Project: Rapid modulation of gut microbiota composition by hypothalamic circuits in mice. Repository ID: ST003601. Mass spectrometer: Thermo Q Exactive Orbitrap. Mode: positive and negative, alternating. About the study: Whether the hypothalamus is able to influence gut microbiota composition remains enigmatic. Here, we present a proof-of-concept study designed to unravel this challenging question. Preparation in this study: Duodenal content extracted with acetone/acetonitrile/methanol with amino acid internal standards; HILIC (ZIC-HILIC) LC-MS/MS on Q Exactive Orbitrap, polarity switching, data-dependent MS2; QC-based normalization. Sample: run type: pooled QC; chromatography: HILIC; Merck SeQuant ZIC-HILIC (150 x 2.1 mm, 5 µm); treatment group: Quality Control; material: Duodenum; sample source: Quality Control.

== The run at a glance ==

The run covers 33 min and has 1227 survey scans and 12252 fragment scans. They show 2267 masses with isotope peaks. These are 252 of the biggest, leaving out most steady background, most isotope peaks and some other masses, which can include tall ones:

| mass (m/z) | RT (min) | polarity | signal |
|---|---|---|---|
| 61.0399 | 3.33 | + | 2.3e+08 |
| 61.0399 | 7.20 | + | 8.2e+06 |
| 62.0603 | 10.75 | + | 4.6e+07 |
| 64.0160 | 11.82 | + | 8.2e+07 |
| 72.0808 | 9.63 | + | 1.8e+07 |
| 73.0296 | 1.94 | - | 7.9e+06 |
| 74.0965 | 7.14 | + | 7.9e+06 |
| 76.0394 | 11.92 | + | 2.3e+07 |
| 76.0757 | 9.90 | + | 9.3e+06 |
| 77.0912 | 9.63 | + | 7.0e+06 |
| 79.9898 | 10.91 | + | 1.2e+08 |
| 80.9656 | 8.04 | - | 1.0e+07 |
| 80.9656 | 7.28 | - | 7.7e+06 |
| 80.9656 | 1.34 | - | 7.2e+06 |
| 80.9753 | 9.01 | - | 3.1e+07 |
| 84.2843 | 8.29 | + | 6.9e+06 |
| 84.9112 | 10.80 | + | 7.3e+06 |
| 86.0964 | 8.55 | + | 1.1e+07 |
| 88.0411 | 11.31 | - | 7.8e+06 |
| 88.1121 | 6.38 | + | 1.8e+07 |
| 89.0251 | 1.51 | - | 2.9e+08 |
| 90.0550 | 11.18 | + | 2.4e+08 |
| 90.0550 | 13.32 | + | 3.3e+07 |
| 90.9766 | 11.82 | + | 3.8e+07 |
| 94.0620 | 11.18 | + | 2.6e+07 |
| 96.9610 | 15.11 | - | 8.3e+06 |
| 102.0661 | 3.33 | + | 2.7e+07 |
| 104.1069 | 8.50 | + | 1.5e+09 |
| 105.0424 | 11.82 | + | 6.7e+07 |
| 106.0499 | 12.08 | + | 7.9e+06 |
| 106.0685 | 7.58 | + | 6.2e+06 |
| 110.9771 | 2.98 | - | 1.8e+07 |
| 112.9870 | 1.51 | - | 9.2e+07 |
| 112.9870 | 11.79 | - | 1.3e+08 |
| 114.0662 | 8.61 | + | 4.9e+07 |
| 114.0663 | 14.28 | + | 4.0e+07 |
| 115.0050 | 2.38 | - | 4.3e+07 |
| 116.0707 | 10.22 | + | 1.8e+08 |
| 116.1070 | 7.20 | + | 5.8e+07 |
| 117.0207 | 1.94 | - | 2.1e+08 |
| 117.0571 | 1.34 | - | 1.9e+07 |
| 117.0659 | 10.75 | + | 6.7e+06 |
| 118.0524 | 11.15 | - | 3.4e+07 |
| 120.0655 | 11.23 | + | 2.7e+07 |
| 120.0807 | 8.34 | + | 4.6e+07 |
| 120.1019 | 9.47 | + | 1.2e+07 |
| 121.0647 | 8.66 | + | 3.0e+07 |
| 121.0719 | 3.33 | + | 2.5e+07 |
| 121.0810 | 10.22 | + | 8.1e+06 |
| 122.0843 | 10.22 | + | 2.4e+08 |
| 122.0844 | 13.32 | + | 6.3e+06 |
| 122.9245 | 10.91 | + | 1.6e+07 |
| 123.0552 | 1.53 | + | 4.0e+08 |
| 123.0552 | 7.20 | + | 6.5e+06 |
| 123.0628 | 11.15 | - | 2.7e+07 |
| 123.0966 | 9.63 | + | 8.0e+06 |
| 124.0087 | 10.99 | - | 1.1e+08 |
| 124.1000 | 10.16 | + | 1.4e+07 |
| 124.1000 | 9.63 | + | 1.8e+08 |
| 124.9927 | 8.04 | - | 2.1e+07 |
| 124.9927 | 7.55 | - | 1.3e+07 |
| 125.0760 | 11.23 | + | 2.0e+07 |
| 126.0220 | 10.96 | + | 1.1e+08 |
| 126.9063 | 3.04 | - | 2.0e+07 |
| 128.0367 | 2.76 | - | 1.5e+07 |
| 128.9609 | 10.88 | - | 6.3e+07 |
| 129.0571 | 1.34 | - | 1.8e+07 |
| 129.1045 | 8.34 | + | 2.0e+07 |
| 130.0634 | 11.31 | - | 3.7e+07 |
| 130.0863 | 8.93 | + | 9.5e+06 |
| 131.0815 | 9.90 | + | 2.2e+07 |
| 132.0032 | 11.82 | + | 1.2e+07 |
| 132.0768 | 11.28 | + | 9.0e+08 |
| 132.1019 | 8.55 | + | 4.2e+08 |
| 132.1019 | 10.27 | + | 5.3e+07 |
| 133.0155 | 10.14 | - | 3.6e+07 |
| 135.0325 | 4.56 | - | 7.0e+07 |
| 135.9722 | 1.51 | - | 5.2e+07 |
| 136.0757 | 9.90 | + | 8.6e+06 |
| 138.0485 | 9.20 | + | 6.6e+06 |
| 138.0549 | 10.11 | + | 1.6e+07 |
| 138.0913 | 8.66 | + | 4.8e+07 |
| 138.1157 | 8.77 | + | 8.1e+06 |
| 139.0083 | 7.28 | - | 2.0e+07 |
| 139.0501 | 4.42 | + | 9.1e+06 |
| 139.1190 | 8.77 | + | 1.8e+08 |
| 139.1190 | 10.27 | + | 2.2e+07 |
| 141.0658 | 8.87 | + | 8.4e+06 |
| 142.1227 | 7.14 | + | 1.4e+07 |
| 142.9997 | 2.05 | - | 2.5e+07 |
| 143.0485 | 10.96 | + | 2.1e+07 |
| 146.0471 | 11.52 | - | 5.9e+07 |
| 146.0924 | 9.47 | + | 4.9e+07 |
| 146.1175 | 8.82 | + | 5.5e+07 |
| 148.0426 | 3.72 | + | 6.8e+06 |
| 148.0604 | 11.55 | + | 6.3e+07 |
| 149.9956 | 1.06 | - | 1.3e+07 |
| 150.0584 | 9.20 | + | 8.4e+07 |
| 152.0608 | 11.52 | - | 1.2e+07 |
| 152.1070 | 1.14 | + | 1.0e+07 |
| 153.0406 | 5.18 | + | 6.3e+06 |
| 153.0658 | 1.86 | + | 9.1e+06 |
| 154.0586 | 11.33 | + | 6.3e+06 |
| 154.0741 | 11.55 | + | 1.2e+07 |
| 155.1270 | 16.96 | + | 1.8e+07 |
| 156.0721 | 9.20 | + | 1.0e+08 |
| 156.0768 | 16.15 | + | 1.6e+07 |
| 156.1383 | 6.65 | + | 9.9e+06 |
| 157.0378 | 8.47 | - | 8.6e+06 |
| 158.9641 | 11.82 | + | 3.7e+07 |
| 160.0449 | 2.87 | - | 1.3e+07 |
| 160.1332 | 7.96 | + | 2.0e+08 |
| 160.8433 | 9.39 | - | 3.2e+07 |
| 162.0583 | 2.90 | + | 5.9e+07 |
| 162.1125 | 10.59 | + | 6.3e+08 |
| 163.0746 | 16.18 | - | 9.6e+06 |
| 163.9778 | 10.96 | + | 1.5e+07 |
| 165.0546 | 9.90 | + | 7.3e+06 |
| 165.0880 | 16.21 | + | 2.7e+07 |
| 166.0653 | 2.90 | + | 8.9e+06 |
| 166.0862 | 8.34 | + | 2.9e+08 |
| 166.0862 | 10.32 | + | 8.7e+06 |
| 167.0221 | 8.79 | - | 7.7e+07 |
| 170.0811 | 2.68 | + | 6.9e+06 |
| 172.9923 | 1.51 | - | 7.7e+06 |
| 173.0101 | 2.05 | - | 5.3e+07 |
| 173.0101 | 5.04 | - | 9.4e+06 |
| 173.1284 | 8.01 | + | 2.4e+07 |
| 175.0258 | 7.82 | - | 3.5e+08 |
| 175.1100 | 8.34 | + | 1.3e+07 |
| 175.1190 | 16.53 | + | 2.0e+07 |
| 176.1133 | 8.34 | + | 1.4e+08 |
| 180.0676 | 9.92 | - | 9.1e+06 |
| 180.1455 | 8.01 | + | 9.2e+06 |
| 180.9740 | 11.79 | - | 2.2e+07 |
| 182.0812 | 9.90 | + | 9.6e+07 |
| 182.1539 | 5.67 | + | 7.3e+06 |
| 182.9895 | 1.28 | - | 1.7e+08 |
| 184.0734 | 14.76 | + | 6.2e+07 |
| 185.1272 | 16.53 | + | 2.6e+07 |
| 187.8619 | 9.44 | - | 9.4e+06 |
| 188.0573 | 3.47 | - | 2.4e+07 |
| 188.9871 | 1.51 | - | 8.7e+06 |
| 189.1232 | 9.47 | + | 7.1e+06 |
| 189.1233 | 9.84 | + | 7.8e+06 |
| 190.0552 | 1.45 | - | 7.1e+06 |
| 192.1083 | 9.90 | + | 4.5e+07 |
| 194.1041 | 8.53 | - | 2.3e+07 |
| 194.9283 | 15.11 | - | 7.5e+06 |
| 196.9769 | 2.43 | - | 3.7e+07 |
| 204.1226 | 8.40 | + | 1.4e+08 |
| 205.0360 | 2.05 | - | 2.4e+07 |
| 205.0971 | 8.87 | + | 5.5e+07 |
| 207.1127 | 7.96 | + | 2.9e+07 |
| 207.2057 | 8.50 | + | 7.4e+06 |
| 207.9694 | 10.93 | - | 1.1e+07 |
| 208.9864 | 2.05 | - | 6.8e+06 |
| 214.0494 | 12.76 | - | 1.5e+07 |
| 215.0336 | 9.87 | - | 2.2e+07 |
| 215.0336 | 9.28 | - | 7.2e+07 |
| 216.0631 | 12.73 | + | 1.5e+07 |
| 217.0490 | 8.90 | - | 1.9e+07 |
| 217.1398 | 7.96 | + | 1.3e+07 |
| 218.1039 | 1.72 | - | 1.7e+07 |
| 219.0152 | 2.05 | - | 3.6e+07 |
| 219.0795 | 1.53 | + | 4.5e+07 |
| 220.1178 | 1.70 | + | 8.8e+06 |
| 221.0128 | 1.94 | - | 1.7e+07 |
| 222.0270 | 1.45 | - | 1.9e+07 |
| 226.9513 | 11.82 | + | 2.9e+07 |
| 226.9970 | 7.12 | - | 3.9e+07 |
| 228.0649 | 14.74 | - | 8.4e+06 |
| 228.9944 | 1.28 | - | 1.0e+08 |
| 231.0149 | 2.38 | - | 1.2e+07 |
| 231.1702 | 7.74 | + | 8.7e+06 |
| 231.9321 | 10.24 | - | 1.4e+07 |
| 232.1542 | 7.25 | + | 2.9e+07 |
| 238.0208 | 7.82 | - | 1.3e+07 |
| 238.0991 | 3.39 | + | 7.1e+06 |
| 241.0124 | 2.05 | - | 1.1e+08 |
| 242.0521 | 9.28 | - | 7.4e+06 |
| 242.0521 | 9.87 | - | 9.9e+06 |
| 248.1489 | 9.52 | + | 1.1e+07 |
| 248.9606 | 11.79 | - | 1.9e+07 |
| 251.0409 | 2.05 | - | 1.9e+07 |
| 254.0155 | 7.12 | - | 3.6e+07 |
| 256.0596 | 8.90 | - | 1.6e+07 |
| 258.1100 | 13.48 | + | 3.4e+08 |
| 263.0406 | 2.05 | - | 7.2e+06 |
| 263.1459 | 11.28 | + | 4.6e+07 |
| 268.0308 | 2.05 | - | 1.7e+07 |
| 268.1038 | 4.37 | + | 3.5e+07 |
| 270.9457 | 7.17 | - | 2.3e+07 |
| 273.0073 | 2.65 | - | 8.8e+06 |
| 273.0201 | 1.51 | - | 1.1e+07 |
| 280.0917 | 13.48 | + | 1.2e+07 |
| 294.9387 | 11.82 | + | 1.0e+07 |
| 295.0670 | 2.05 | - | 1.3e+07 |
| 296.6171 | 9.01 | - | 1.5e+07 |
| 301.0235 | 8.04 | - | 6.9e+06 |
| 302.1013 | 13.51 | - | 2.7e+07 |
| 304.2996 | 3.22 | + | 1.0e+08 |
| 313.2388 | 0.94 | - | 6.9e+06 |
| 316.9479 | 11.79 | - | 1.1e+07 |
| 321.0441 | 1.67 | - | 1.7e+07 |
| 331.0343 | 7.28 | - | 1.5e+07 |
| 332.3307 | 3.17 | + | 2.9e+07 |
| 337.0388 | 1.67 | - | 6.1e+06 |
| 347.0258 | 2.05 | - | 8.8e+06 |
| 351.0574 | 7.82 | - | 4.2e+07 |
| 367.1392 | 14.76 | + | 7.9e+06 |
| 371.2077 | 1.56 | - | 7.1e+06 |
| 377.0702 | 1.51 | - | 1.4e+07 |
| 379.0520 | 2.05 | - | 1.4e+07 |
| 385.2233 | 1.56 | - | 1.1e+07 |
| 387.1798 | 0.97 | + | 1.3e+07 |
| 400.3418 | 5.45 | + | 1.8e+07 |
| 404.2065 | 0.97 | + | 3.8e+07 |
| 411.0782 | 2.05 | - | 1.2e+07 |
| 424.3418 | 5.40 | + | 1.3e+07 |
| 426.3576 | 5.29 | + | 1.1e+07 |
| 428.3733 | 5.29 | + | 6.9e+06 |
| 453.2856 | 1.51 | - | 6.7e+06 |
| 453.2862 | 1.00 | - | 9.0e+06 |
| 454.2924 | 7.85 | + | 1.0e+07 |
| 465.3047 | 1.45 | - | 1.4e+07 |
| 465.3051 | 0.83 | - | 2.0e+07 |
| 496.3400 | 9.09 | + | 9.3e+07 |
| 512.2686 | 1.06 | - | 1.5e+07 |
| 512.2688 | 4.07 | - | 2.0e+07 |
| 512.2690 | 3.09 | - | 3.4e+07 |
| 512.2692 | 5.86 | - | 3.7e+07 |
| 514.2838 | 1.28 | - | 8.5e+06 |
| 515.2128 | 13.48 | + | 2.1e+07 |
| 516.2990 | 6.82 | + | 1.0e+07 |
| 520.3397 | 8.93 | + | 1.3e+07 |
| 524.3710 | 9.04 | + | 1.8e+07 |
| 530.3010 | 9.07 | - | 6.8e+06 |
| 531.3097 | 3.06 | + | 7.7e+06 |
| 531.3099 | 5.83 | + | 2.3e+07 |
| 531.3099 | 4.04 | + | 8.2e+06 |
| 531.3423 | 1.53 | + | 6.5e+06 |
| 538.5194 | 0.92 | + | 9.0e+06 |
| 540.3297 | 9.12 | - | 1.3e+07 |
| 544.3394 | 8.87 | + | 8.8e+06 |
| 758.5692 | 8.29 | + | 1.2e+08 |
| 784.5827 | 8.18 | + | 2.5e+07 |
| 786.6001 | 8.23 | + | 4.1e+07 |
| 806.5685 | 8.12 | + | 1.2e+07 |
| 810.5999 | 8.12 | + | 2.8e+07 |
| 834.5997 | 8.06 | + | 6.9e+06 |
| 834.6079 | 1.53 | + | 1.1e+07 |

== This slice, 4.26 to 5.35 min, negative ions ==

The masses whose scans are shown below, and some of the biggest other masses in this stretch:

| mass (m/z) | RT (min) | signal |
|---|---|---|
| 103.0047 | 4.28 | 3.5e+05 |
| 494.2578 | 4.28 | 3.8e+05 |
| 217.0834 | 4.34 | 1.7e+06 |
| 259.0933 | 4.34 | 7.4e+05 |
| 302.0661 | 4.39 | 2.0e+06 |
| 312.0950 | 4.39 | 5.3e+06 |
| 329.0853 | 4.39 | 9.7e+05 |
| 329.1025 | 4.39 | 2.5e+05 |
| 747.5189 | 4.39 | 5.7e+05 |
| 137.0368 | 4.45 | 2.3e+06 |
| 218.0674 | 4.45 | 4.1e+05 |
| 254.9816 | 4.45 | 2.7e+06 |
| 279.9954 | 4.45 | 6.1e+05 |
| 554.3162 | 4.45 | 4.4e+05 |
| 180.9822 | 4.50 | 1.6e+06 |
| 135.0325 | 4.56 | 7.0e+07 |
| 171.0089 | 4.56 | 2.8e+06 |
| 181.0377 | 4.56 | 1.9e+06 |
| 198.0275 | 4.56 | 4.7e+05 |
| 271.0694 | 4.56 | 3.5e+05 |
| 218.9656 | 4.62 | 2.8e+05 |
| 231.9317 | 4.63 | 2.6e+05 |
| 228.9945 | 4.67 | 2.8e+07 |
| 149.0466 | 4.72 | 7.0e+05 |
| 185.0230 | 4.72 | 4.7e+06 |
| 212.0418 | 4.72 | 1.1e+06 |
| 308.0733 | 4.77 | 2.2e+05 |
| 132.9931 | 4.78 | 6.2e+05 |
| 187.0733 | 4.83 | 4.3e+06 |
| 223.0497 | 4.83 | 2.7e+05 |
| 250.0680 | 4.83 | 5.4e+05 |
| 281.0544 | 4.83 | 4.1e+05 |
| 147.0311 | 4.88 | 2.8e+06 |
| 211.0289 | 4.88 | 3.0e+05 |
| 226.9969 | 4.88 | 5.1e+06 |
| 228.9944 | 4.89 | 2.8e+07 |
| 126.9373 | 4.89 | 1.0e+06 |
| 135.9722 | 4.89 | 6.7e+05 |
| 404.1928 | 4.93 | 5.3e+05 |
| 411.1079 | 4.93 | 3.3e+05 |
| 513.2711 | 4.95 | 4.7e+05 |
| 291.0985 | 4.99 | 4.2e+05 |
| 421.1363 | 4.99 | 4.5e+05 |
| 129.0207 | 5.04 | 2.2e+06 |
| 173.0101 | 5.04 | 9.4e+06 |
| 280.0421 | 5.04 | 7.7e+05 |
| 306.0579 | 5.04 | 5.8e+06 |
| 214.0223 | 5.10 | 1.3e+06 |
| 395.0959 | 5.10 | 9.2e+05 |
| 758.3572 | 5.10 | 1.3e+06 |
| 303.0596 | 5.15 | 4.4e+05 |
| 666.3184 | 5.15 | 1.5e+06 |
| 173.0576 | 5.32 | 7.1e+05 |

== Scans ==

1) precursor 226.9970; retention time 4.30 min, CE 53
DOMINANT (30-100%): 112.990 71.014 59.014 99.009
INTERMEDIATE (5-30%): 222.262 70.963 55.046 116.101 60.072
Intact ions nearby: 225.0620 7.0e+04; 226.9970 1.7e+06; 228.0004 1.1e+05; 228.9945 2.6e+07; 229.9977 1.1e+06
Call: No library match. Formula: undetermined.

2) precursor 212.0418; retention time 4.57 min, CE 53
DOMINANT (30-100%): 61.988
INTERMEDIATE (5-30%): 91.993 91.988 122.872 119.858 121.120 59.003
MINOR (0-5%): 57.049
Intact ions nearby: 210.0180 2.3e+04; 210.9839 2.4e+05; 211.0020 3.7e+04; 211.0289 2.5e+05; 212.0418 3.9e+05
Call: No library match. Ranked ion formulas (unconfirmed): C6H14NO3S2-, score 0.28.

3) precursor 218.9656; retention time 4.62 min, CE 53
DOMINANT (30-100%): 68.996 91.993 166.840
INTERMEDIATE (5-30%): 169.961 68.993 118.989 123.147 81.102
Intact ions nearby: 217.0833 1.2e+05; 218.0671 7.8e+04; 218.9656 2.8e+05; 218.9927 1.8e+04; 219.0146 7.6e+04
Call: Ion formula probably C3H2ClF6O2-. This scan alone may not settle the call. Some main peaks are unassigned, so the spectrum may be mixed.

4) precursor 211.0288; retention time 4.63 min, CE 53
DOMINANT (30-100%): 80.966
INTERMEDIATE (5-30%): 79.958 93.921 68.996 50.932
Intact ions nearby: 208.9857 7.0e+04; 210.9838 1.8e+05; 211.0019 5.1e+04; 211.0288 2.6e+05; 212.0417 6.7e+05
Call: Reads as inorganic or metal-containing ion.

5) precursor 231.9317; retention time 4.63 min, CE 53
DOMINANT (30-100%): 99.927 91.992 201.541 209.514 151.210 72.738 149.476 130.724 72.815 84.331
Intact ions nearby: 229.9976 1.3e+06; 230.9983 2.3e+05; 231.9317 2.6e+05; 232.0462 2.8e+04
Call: Reads as inorganic or metal-containing ion. This scan alone may not settle the call.

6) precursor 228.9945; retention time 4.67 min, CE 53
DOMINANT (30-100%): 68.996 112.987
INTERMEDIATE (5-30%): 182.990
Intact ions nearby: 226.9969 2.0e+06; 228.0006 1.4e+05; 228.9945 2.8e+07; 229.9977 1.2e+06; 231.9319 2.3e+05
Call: Fragments: 182.990 C3HF6O2-, 68.996 CF3-. Ion formula probably C4H3F6O4-.

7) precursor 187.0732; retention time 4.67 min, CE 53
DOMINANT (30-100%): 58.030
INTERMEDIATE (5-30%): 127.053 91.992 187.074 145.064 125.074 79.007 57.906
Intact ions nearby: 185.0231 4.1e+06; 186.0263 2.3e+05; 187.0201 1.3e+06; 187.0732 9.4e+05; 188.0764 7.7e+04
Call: Ion formula probably C7H11N2O4-. The spectrum may be mixed.

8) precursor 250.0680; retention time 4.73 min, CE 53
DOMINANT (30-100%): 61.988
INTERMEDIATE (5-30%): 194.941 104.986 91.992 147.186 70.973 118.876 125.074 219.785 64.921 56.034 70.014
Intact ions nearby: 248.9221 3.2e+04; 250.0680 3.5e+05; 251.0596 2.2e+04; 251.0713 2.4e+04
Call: Appears at about the same time as scan 7, and together they fit one molecule, C7H12N2O4, as [M-H]- there and [M+NO3]- here. From this scan alone: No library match. Ranked ion formulas (unconfirmed): C7H12N3O7-, score 0.47.

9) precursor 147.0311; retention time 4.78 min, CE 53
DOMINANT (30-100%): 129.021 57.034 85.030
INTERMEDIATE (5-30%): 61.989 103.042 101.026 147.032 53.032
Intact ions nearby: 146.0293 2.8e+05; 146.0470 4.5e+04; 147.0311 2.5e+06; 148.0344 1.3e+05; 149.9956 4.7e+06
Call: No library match. Formula: undetermined. Mass differences fit H2O to 129.021, CO2 to 103.042, CH2O2 to 101.026.

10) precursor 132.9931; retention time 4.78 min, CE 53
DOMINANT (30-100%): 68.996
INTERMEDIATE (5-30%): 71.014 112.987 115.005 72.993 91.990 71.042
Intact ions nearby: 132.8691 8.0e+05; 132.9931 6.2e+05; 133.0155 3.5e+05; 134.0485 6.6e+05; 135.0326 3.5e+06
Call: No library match. Formula: undetermined. The spectrum may be mixed.

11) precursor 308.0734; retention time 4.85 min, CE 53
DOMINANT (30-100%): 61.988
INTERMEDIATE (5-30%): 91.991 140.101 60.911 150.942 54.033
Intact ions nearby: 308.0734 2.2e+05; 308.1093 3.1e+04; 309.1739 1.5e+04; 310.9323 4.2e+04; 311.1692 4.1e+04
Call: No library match. Ranked ion formulas (unconfirmed): C9H14N3O9-, score 0.20.

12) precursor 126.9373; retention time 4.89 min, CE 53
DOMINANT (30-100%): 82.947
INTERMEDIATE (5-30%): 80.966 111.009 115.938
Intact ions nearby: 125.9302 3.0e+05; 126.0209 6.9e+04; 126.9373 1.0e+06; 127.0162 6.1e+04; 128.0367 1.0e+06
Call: Reads as inorganic or metal-containing ion.

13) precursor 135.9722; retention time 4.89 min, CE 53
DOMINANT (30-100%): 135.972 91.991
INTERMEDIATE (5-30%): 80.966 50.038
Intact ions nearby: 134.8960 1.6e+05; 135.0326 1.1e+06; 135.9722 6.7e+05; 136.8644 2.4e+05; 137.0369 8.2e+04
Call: Reads as inorganic or metal-containing ion. This scan alone may not settle the call.

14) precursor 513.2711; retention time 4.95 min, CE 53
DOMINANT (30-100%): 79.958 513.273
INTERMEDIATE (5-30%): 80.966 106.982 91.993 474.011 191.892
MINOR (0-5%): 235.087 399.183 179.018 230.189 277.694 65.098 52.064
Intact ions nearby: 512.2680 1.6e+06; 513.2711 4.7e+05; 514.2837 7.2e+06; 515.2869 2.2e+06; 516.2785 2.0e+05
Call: C26H42NO7S-; most likely C26H43NO7S as [M-H]-. No structure assigned. The selected precursor is its M+1 isotope peak.

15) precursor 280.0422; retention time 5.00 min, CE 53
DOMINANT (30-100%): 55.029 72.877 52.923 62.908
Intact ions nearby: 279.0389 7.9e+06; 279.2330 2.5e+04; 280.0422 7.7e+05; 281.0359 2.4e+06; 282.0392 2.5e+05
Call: Reads as inorganic or metal-containing ion.

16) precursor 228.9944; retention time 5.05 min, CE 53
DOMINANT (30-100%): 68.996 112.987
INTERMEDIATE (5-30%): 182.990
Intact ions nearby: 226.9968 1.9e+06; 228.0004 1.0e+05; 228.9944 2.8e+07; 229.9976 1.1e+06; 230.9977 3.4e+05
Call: Ion formula C4H3F6O4-; adduct and structure open.

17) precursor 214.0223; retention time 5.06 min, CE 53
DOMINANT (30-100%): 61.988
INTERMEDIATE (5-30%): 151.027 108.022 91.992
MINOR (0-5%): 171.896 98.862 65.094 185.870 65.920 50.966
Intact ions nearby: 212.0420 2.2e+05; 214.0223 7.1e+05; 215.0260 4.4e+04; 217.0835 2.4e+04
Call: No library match. Formula: undetermined.

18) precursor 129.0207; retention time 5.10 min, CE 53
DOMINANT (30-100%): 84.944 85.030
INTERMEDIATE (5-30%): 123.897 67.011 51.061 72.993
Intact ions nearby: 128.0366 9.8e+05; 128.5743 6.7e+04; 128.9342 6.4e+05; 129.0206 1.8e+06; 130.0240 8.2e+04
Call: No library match. Formula: undetermined. Mass differences fit CO2 to 85.030.

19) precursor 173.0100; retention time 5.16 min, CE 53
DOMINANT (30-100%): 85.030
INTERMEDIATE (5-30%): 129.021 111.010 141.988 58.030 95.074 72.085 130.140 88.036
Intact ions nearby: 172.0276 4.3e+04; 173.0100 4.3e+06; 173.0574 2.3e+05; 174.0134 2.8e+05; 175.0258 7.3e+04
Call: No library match. Formula: undetermined. Mass differences fit CO2 to 129.021.

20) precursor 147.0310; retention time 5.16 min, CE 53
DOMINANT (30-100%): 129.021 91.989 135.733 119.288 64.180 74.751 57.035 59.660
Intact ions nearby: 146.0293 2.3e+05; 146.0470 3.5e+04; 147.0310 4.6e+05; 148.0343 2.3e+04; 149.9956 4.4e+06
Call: Ion formula probably C5H7O5-. Some main peaks are unassigned, so the spectrum may be mixed.

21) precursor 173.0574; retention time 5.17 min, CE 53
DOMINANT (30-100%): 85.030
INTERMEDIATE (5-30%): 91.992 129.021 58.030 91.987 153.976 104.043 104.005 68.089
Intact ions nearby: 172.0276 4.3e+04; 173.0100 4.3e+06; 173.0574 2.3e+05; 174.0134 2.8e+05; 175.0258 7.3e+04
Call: Ion formula probably C6H9N2O4-. This scan alone may not settle the call. The spectrum may be mixed.

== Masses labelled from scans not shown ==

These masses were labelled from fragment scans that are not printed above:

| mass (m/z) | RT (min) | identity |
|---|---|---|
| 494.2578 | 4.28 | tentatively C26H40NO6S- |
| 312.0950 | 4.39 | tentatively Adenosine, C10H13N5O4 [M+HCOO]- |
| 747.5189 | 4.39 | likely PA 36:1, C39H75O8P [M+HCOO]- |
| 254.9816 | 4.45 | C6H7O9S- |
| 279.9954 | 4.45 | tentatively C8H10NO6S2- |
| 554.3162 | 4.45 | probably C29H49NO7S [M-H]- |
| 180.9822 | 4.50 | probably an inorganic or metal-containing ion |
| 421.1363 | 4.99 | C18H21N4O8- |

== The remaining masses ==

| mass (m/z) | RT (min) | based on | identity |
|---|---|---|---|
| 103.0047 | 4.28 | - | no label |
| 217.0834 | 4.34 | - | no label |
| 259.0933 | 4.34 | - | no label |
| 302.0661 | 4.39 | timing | probably [M+Cl]- of the molecule that gives 312.0950 (tentatively Adenosine) |
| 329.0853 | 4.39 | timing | probably [M+NO3]- of the molecule that gives 312.0950 (tentatively Adenosine) |
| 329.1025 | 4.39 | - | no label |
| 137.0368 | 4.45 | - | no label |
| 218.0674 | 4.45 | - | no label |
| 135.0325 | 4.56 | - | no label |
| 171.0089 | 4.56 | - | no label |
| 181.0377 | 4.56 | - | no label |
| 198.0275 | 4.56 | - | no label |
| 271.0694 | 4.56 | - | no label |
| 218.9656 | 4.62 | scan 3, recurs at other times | tentatively C3H2ClF6O2- (the spectrum may be mixed) (perhaps background, or a peak's tail) |
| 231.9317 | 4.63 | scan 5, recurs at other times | probably an inorganic or metal-containing ion (perhaps background, or a peak's tail) |
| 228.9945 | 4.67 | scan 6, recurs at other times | tentatively C4H3F6O4- (perhaps background, or a peak's tail) |
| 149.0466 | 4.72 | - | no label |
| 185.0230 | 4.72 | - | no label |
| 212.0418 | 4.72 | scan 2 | no label |
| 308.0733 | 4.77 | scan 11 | no label |
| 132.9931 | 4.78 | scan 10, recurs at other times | no label (perhaps background, or a peak's tail) |
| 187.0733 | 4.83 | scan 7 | tentatively C7H11N2O4- (the spectrum may be mixed), which with 223.0497 and 250.0680 fits [M-H]- of C7H12N2O4 |
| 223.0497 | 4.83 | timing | probably [M+Cl]- of the molecule that gives 187.0733 (tentatively C7H12N2O4) |
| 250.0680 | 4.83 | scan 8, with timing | probably [M+NO3]- of the molecule that gives 187.0733 (tentatively C7H12N2O4) |
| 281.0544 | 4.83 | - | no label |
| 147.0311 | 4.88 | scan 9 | no label |
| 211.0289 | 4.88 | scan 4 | probably an inorganic or metal-containing ion |
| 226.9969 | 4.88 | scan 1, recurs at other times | no label (perhaps background, or a peak's tail) |
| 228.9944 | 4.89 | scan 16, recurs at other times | C4H3F6O4- (perhaps background, or a peak's tail) |
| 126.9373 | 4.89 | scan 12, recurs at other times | probably an inorganic or metal-containing ion (perhaps background, or a peak's tail) |
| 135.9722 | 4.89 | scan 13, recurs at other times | probably an inorganic or metal-containing ion (perhaps background, or a peak's tail) |
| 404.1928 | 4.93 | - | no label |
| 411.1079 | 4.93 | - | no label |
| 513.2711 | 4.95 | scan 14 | perhaps an isotope peak of C26H42NO7S- |
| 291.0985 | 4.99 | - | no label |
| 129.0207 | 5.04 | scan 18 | no label |
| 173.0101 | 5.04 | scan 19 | no label |
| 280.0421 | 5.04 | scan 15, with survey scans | probably an isotope peak of 279.0389 |
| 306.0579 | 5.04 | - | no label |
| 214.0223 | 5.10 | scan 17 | no label |
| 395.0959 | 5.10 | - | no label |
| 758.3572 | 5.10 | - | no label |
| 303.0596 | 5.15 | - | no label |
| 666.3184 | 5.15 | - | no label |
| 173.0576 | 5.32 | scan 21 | tentatively C6H9N2O4- (the spectrum may be mixed) |

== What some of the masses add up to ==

- At 4.39 min, 3 masses probably come from one molecule, tentatively Adenosine (C10H13N5O4): 312.0950 [M+HCOO]-, 302.0661 [M+Cl]- and 329.0853 [M+NO3]-.
- At 4.83 min, 3 masses probably come from one molecule, C7H12N2O4: 187.0733 [M-H]-, 223.0497 [M+Cl]- and 250.0680 [M+NO3]-.